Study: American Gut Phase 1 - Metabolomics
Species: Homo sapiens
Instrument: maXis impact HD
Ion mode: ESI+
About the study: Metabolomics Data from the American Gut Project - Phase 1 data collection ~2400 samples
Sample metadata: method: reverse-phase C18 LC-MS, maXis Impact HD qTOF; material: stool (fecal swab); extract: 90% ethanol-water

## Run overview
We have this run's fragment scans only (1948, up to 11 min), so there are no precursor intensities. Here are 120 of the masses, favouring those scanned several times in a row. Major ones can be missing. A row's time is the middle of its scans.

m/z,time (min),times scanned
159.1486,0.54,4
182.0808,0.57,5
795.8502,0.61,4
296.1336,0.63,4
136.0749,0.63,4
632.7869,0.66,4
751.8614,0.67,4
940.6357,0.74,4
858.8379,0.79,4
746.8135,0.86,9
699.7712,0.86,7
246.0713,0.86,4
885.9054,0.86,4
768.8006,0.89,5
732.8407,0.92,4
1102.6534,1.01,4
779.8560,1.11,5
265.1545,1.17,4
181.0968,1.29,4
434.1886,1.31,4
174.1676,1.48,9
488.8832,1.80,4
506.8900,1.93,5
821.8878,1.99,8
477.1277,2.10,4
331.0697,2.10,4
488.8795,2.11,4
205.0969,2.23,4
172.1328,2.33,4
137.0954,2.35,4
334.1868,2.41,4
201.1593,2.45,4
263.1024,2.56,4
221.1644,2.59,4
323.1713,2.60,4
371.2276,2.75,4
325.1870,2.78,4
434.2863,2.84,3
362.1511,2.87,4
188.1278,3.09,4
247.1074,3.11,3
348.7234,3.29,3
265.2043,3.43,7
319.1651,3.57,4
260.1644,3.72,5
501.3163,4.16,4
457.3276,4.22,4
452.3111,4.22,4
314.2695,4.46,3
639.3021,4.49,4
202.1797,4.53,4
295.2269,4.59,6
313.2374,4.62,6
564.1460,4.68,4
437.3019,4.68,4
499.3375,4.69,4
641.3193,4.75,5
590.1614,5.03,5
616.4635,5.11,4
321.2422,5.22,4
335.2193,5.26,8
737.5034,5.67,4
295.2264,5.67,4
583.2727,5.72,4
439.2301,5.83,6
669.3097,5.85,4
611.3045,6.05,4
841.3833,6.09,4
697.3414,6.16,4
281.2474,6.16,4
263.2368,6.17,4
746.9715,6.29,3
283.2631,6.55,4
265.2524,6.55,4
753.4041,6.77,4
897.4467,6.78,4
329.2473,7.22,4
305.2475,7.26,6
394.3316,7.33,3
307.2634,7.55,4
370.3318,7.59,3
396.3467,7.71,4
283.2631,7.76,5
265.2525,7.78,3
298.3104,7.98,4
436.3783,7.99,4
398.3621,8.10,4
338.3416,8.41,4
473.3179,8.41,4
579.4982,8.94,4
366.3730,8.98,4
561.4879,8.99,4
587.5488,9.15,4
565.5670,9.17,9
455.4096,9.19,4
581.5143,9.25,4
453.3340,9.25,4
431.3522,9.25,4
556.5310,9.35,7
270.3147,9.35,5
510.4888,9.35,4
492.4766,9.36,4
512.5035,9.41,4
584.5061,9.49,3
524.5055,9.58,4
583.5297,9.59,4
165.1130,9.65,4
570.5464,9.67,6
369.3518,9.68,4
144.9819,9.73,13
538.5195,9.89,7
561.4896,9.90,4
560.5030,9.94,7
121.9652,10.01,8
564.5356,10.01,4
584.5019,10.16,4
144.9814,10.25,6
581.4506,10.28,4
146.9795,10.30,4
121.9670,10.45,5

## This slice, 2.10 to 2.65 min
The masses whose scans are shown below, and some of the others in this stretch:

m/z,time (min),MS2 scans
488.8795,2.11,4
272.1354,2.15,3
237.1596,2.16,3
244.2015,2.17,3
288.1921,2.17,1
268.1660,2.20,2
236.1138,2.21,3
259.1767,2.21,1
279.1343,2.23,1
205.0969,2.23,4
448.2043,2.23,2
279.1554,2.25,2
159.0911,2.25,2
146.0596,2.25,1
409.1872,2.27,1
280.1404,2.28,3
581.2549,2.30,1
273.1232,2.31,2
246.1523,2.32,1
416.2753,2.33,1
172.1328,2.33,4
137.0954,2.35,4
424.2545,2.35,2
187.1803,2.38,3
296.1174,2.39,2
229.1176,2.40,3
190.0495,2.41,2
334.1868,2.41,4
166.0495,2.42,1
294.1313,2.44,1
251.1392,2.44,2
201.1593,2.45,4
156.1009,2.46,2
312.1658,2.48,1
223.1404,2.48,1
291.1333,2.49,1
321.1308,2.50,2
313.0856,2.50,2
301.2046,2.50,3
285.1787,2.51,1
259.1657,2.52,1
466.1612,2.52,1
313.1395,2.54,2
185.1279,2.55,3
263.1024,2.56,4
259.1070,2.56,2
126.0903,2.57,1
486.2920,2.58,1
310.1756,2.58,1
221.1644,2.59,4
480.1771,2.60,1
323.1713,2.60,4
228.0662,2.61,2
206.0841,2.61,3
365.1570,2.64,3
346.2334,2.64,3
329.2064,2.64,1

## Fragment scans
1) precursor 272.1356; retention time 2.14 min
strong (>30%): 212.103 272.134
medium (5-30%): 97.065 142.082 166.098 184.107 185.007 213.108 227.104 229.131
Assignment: Fragments with one fitting formula: 97.065 C6H9O+.

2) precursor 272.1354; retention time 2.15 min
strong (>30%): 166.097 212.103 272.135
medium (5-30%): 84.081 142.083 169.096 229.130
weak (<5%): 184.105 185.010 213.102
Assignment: Tentative composition C10H18N5O4+.
Peak formulas, by exact mass:
- m/z 84.081 C5H10N+
- m/z 166.097 C8H12N3O+
- m/z 169.096 C8H13N2O2+
- m/z 212.103 C9H14N3O3+ (CH4N2O lost)
- m/z 229.130 C9H17N4O3+ (HNCO lost)
- m/z 272.135 C10H18N5O4+ (precursor)

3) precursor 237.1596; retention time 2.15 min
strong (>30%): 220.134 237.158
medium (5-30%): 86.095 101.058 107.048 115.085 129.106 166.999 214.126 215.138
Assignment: Tentative composition C13H21N2O2+.

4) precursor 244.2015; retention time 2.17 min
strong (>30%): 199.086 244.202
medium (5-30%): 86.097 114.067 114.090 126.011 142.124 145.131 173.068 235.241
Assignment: Tentative composition C12H26N3O2+. A better scan would help confirm this.

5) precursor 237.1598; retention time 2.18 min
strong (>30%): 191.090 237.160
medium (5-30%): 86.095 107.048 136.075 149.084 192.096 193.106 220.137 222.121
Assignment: Tentative composition C13H21N2O2+.

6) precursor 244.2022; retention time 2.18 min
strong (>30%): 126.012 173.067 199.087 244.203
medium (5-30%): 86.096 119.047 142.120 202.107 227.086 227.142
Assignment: Fragments with one fitting formula: 86.096 C5H12N+. Possible markers: 86.096 (leucine or isoleucine immonium).

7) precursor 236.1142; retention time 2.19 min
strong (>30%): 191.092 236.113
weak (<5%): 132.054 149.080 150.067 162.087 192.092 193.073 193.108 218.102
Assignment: Tentative composition C10H14N5O2+.
Peak formulas, by exact mass:
- m/z 191.092 C9H11N4O+ (CH3NO lost)
- m/z 193.108 C9H13N4O+ (HNCO lost)
- m/z 218.102 C10H12N5O+ (H2O lost)
- m/z 236.113 C10H14N5O2+ (precursor)

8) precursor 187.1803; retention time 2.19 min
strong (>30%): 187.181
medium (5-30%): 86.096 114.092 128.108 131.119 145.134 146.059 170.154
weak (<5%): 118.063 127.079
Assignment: Ion C10H23N2O+, likely [M+H]+ of C10H22N2O; structure open.

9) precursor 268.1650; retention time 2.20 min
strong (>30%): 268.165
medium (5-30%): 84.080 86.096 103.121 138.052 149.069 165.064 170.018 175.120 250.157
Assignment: Tentative composition C13H22N3O3+.

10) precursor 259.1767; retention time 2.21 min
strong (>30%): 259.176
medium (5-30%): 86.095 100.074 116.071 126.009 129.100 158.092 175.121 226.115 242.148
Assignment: Ion C11H23N4O3+, likely [M+H]+ of C11H22N4O3; structure open. A better scan would help confirm this.
Peak formulas, by exact mass:
- m/z 86.095 C5H12N+
- m/z 116.071 C5H10NO2+
- m/z 158.092 C6H12N3O2+
- m/z 242.148 C11H20N3O3+ (NH3 lost)
- m/z 259.176 C11H23N4O3+ (precursor)

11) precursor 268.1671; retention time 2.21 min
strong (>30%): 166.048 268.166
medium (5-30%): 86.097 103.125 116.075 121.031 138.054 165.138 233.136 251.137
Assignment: Tentative composition C13H22N3O3+. A better scan would help confirm this.

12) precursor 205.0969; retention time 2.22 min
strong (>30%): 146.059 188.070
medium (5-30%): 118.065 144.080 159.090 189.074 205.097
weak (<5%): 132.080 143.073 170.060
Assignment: Putatively Tryptophan (C11H12N2O2, [M+H]+): C(N)(Cc1c[nH]c2ccccc12)C(=O)O The spectrum does not separate it from O=C(O)CNCc1c[nH]c2ccccc12.
Peak formulas, by exact mass:
- m/z 118.065 C8H8N+ (C3H5NO2 lost)
- m/z 132.080 C9H10N+ (C2H3NO2 lost)
- m/z 144.080 C10H10N+ (CH3NO2 lost)
- m/z 146.059 C9H8NO+ (C2H5NO lost)
- m/z 159.090 C10H11N2+ (CH2O2 lost)
- m/z 170.060 C11H8NO+ (H2O + NH3 lost)
- m/z 188.070 C11H10NO2+ (NH3 lost)
- m/z 205.097 C11H13N2O2+ (precursor)

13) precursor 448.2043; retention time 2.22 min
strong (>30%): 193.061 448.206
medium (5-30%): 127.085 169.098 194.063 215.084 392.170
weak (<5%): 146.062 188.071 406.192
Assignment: Neutral losses: C2H2O to 406.192.

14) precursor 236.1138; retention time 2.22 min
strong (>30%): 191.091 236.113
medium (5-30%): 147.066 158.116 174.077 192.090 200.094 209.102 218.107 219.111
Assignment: Tentative composition C10H14N5O2+.
Peak formulas, by exact mass:
- m/z 147.066 C7H7N4+ (C3H7NO2 lost)
- m/z 174.077 C8H8N5+ (C2H6O2 lost)
- m/z 191.091 C9H11N4O+ (CH3NO lost)
- m/z 209.102 C9H13N4O2+ (HCN lost)
- m/z 219.111 C10H13N5O+•
- m/z 236.113 C10H14N5O2+ (precursor)

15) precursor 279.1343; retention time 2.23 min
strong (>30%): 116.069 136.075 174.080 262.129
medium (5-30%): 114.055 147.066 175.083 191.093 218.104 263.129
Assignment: Tentatively tyrosyl-proline, NC(Cc1ccc(O)cc1)C(=O)N1CCCC1C(=O)O or a related isomer (C14H18N2O4, [M+H]+). A better scan would help confirm this.
Peak formulas, by exact mass:
- m/z 114.055 C5H8NO2+
- m/z 116.069 C5H10NO2+
- m/z 136.075 C8H10NO+
- m/z 191.093 C11H13NO2+•
- m/z 218.104 C12H14N2O2+•
- m/z 262.129 C14H18N2O3+•
Ranked candidates for C14H18N2O4 [M+H]+:
- tyrosyl-proline, NC(Cc1ccc(O)cc1)C(=O)N1CCCC1C(=O)O (0.35)
- none of these (0.65)

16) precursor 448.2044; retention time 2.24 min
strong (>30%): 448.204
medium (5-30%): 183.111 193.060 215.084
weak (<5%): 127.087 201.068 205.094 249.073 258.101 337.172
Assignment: Fragments with one fitting formula: 127.087 C6H11N2O+.

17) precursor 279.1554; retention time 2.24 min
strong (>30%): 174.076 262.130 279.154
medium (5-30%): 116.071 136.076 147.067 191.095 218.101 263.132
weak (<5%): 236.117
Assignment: Fragments with one fitting formula: 116.071 C5H10NO2+.

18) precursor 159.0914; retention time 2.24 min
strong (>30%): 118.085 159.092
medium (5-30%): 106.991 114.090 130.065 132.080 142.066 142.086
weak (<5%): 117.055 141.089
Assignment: Composition C10H11N2+; not identified further. A better scan would help confirm this.

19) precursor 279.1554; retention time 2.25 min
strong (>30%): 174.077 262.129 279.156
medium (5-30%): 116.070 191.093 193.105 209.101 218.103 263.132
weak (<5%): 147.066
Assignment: Fragments with one fitting formula: 116.070 C5H10NO2+.

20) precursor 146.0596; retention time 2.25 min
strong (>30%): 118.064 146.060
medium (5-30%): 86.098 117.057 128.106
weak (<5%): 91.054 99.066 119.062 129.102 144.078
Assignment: Composition C9H8NO+; not identified further. A better scan would help confirm this.
Peak formulas, by exact mass:
- m/z 91.054 C7H7+ (C2HNO lost)
- m/z 118.064 C8H8N+ (CO lost)
- m/z 146.060 C9H8NO+ (precursor)

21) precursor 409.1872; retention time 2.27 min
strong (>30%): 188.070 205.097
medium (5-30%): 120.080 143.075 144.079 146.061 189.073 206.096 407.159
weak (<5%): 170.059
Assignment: Elutes with scan 12, and the two masses fit one molecule, C11H12N2O2, as [M+H]+ there and [2M+H]+ here. That would make the ion C22H25N4O4+.
Peak formulas, by exact mass:
- m/z 120.080 C8H10N+
- m/z 144.079 C10H10N+
- m/z 188.070 C11H10NO2+
- m/z 205.097 C11H13N2O2+
- m/z 206.096 C15H12N+

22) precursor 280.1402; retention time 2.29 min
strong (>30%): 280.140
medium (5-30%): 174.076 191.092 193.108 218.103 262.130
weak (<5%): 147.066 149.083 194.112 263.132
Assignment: Ion C12H18N5O3+, likely [M+H]+ of C12H17N5O3; structure open.
Peak formulas, by exact mass:
- m/z 147.066 C7H7N4+
- m/z 149.083 C9H11NO+•
- m/z 174.076 C8H8N5+
- m/z 191.092 C9H11N4O+ (C3H7NO2 lost)
- m/z 193.108 C9H13N4O+ (C3H5NO2 lost)
- m/z 218.103 C10H12N5O+ (C2H6O2 lost)
- m/z 262.130 C12H16N5O2+ (H2O lost)
- m/z 280.140 C12H18N5O3+ (precursor)

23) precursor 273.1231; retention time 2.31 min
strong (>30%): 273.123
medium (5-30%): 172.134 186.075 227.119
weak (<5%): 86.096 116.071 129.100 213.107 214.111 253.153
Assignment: Tentative composition C15H17N2O3+. A better scan would help confirm this.

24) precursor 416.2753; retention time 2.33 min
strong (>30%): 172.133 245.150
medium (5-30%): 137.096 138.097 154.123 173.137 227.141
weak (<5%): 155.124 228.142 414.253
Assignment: Ranked ion formulas (unconfirmed): C20H38N3O6+ 0.21. Fragments with one fitting formula: 172.133 C9H18NO2+, 154.123 C9H16NO+.

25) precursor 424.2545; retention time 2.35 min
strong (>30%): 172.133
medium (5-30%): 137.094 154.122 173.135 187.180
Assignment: Not annotated.

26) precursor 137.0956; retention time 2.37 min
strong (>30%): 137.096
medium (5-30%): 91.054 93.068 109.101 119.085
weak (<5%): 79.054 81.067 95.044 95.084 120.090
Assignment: Composition C9H13O+; not identified further. May be an in-source fragment.
Peak formulas, by exact mass:
- m/z 79.054 C6H7+ (C3H6O lost)
- m/z 91.054 C7H7+ (C2H6O lost)
- m/z 93.068 C7H9+ (C2H4O lost)
- m/z 109.101 C8H13+ (CO lost)
- m/z 119.085 C9H11+ (H2O lost)
- m/z 137.096 C9H13O+ (precursor)

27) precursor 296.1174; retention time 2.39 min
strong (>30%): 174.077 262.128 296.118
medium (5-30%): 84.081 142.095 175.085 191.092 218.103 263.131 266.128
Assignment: Neutral losses: H2S to 262.128. Fragments with one fitting formula: 84.081 C5H10N+.

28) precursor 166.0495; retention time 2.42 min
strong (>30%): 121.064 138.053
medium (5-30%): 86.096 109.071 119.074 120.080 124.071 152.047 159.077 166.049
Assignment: Tentative composition C8H8NO3+. The call may need more than this one scan.

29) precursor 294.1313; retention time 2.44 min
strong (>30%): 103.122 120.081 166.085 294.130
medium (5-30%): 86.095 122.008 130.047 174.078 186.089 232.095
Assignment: Fragments with one fitting formula: 120.081 C8H10N+, 103.122 C5H15N2+. Possible markers: 120.081 (phenylalanine immonium).

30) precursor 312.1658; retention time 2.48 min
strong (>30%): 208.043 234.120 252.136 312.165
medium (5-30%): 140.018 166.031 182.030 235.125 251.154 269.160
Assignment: Neutral losses: HNCO to 269.160.

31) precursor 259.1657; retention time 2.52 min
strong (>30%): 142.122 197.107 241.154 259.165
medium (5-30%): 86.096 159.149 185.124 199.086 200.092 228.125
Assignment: Tentative composition C12H23N2O4+.
Peak formulas, by exact mass:
- m/z 86.096 C5H12N+
- m/z 142.122 C8H16NO+
- m/z 159.149 C8H19N2O+
- m/z 200.092 C9H14NO4+ (C3H9N lost)
- m/z 241.154 C12H21N2O3+ (H2O lost)
- m/z 259.165 C12H23N2O4+ (precursor)
Ranked candidates for C12H22N2O4 [M+H]+:
- CCC(=O)NCCCCCNC(=O)CCC(=O)O (in silico) (0.11)
- none of these (0.89)

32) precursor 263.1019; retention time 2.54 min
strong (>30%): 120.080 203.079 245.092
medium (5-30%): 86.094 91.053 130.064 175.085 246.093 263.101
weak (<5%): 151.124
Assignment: Tentatively O=C(O)CC1NC(=O)C(Cc2ccccc2)NC1=O or a related isomer (C13H14N2O4, [M+H]+).
Peak formulas, by exact mass:
- m/z 120.080 C8H10N+
- m/z 130.064 C9H8N+
- m/z 175.085 C10H11N2O+ (C3H4O3 lost)
- m/z 245.092 C13H13N2O3+ (H2O lost)
- m/z 263.101 C13H15N2O4+ (precursor)

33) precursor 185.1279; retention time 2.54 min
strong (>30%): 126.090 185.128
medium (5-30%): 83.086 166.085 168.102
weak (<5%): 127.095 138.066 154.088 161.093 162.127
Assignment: Ion C9H17N2O2+, likely [M+H]+ of C9H16N2O2; structure open.
Peak formulas, by exact mass:
- m/z 83.086 C6H11+
- m/z 126.090 C7H12NO+ (C2H5NO lost)
- m/z 185.128 C9H17N2O2+ (precursor)

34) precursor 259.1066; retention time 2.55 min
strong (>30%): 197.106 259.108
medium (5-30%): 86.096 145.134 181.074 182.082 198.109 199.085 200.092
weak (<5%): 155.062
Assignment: Ion C14H15N2O3+, likely [M+H]+ of C14H14N2O3; structure open.
Peak formulas, by exact mass:
- m/z 181.074 C12H9N2+ (C2H6O3 lost)
- m/z 197.106 C13H13N2+ (CH2O3 lost)
- m/z 199.085 C12H11N2O+ (C2H4O2 lost)
- m/z 259.108 C14H15N2O3+ (precursor)

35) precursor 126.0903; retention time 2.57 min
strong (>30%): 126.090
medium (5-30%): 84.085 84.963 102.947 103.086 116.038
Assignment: Tentative composition C7H12NO+. A better scan would help confirm this.

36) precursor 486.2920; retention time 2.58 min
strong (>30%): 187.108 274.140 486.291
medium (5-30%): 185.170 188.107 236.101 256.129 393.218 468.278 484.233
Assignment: Tentative composition C22H40N5O7+.
Peak formulas, by exact mass:
- m/z 187.108 C8H15N2O3+
- m/z 236.101 C11H14N3O3+
- m/z 256.129 C11H18N3O4+
- m/z 468.278 C22H38N5O6+ (H2O lost)
- m/z 486.291 C22H40N5O7+ (precursor)
Ranked candidates for C22H39N5O7 [M+H]+:
- CC(C)CC(NC(=O)C(N)C(C)C)C(=O)NC(CO)C(=O)N1CCCC1C(=O)NC(C)C(=O)O (0.11)
- none of these (0.89)

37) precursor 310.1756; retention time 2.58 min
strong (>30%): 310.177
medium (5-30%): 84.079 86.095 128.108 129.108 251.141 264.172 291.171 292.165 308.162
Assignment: Tentative composition C15H24N3O4+.

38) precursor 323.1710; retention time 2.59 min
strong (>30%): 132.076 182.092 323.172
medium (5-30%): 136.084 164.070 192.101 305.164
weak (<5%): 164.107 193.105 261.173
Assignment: Ranked ion formulas (unconfirmed): C15H23N4O4+ 0.37. Fragments with one fitting formula: 164.107 C10H14NO+.

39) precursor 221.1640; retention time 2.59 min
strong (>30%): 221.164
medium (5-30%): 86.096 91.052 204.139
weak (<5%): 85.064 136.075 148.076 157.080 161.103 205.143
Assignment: Ion C13H21N2O+, likely [M+H]+ of C13H20N2O; structure open. A better scan would help confirm this.
Peak formulas, by exact mass:
- m/z 85.064 C5H9O+
- m/z 86.096 C5H12N+
- m/z 136.075 C8H10NO+ (C5H11N lost)
- m/z 204.139 C13H18NO+ (NH3 lost)
- m/z 221.164 C13H21N2O+ (precursor)
Ranked candidates for C13H20N2O [M+H]+:
- prilocaine, CCCNC(C)C(=O)Nc1ccccc1C (0.09)
- N-(5-aminopentyl)-2-phenylacetamide, NCCCCCNC(=O)Cc1ccccc1 (in silico) (0.05)
- N-(5-aminopentan-2-yl)-2-phenylacetamide, CC(CCCN)NC(=O)Cc1ccccc1 (0.03)
- none of these (0.83)

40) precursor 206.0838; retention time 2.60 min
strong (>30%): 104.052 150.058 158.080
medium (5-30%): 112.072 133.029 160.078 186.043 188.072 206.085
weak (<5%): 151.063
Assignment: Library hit: CCC(=O)NC(CCSC)C(=O)O; C8H15NO3S; [M+H]+. Stereochemistry is not determined.
Peak formulas, by exact mass:
- m/z 104.052 C4H10NS+
- m/z 150.058 C5H12NO2S+ (C3H4O lost)
- m/z 158.080 C7H12NO3+ (CH4S lost)
- m/z 160.078 C7H14NOS+ (CH2O2 lost)
- m/z 206.085 C8H16NO3S+ (precursor)

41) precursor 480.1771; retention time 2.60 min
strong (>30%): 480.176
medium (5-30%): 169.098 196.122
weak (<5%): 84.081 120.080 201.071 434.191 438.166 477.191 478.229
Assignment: Neutral losses: C2H2O to 438.166. Fragments with one fitting formula: 120.080 C8H10N+, 84.081 C5H10N+. Possible markers: 84.081 (lysine or pipecolate immonium).

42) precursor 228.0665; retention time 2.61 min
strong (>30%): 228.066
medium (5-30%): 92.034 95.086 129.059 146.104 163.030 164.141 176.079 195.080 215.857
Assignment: Elutes with scan 40, and the two masses fit one molecule, C8H15NO3S, as [M+H]+ there and [M+Na]+ here. That would make the ion C8H15NNaO3S+.

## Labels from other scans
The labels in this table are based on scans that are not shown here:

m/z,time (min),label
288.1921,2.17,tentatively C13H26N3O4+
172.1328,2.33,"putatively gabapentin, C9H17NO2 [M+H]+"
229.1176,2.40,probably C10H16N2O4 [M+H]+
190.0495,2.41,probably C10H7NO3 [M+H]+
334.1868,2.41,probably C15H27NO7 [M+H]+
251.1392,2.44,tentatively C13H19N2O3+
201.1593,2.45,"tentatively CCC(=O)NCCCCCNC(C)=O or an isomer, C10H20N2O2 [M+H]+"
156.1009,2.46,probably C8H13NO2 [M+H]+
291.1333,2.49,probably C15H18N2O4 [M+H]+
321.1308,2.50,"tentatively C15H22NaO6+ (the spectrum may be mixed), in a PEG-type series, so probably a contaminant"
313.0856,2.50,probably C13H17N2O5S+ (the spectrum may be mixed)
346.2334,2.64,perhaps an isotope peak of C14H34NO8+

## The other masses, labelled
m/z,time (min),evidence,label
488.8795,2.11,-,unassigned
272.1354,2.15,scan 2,tentatively C10H18N5O4+
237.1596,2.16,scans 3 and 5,tentatively C13H21N2O2+
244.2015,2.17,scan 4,tentatively C12H26N3O2+
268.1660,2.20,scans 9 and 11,tentatively C13H22N3O3+
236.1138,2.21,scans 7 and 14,tentatively C10H14N5O2+
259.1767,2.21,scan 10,probably C11H22N4O3 [M+H]+
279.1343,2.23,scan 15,"tentatively tyrosyl-proline or an isomer, C14H18N2O4 [M+H]+"
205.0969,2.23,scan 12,"putatively Tryptophan or an isomer, C11H12N2O2 [M+H]+"
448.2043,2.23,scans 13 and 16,unassigned
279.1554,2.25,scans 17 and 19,unassigned
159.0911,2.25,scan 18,probably C10H11N2+
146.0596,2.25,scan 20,probably C9H8NO+
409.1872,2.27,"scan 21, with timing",probably [2M+H]+ of the molecule that gives 205.0969 (putatively Tryptophan or an isomer)
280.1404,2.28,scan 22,probably C12H17N5O3 [M+H]+
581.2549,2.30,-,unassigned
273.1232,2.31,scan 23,tentatively C15H17N2O3+
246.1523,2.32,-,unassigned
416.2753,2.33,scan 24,unassigned
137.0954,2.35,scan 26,C9H13O+
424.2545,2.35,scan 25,unassigned
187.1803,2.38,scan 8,probably C10H22N2O [M+H]+
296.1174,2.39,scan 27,unassigned
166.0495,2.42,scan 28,tentatively C8H8NO3+
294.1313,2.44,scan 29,unassigned
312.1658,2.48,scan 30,unassigned
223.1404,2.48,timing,probably [M+Na]+ of the molecule that gives 201.1593 (tentatively CCC(=O)NCCCCCNC(C)=O or an isomer)
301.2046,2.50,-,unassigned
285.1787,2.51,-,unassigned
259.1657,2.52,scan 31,tentatively C12H23N2O4+
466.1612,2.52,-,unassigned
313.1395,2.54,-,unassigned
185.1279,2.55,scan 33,probably C9H16N2O2 [M+H]+
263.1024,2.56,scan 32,"tentatively O=C(O)CC1NC(=O)C(Cc2ccccc2)NC1=O or an isomer, C13H14N2O4 [M+H]+"
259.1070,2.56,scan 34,probably C14H14N2O3 [M+H]+
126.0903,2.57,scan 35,tentatively C7H12NO+
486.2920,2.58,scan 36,tentatively C22H40N5O7+
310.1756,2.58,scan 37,tentatively C15H24N3O4+
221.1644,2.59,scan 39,probably C13H20N2O [M+H]+
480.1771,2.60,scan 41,unassigned
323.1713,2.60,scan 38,unassigned
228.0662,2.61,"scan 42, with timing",probably [M+Na]+ of the molecule that gives 206.0841 (putatively CCC(=O)NC(CCSC)C(=O)O)
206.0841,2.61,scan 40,"putatively CCC(=O)NC(CCSC)C(=O)O, C8H15NO3S [M+H]+"
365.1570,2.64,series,"likely a PEG-type polymer or detergent, one of a series 44.026 Da apart in neutral mass"
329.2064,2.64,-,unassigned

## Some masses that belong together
- At 2.23 min, 2 masses probably come from one molecule, putatively Tryptophan or an isomer (C11H12N2O2): 205.0969 [M+H]+ and 409.1872 [2M+H]+.
- At 2.45 min, 2 masses probably come from one molecule, tentatively CCC(=O)NCCCCCNC(C)=O or an isomer (C10H20N2O2): 201.1593 [M+H]+ and 223.1404 [M+Na]+.
- At 2.61 min, 2 masses probably come from one molecule, putatively CCC(=O)NC(CCSC)C(=O)O (C8H15NO3S): 206.0841 [M+H]+ and 228.0662 [M+Na]+.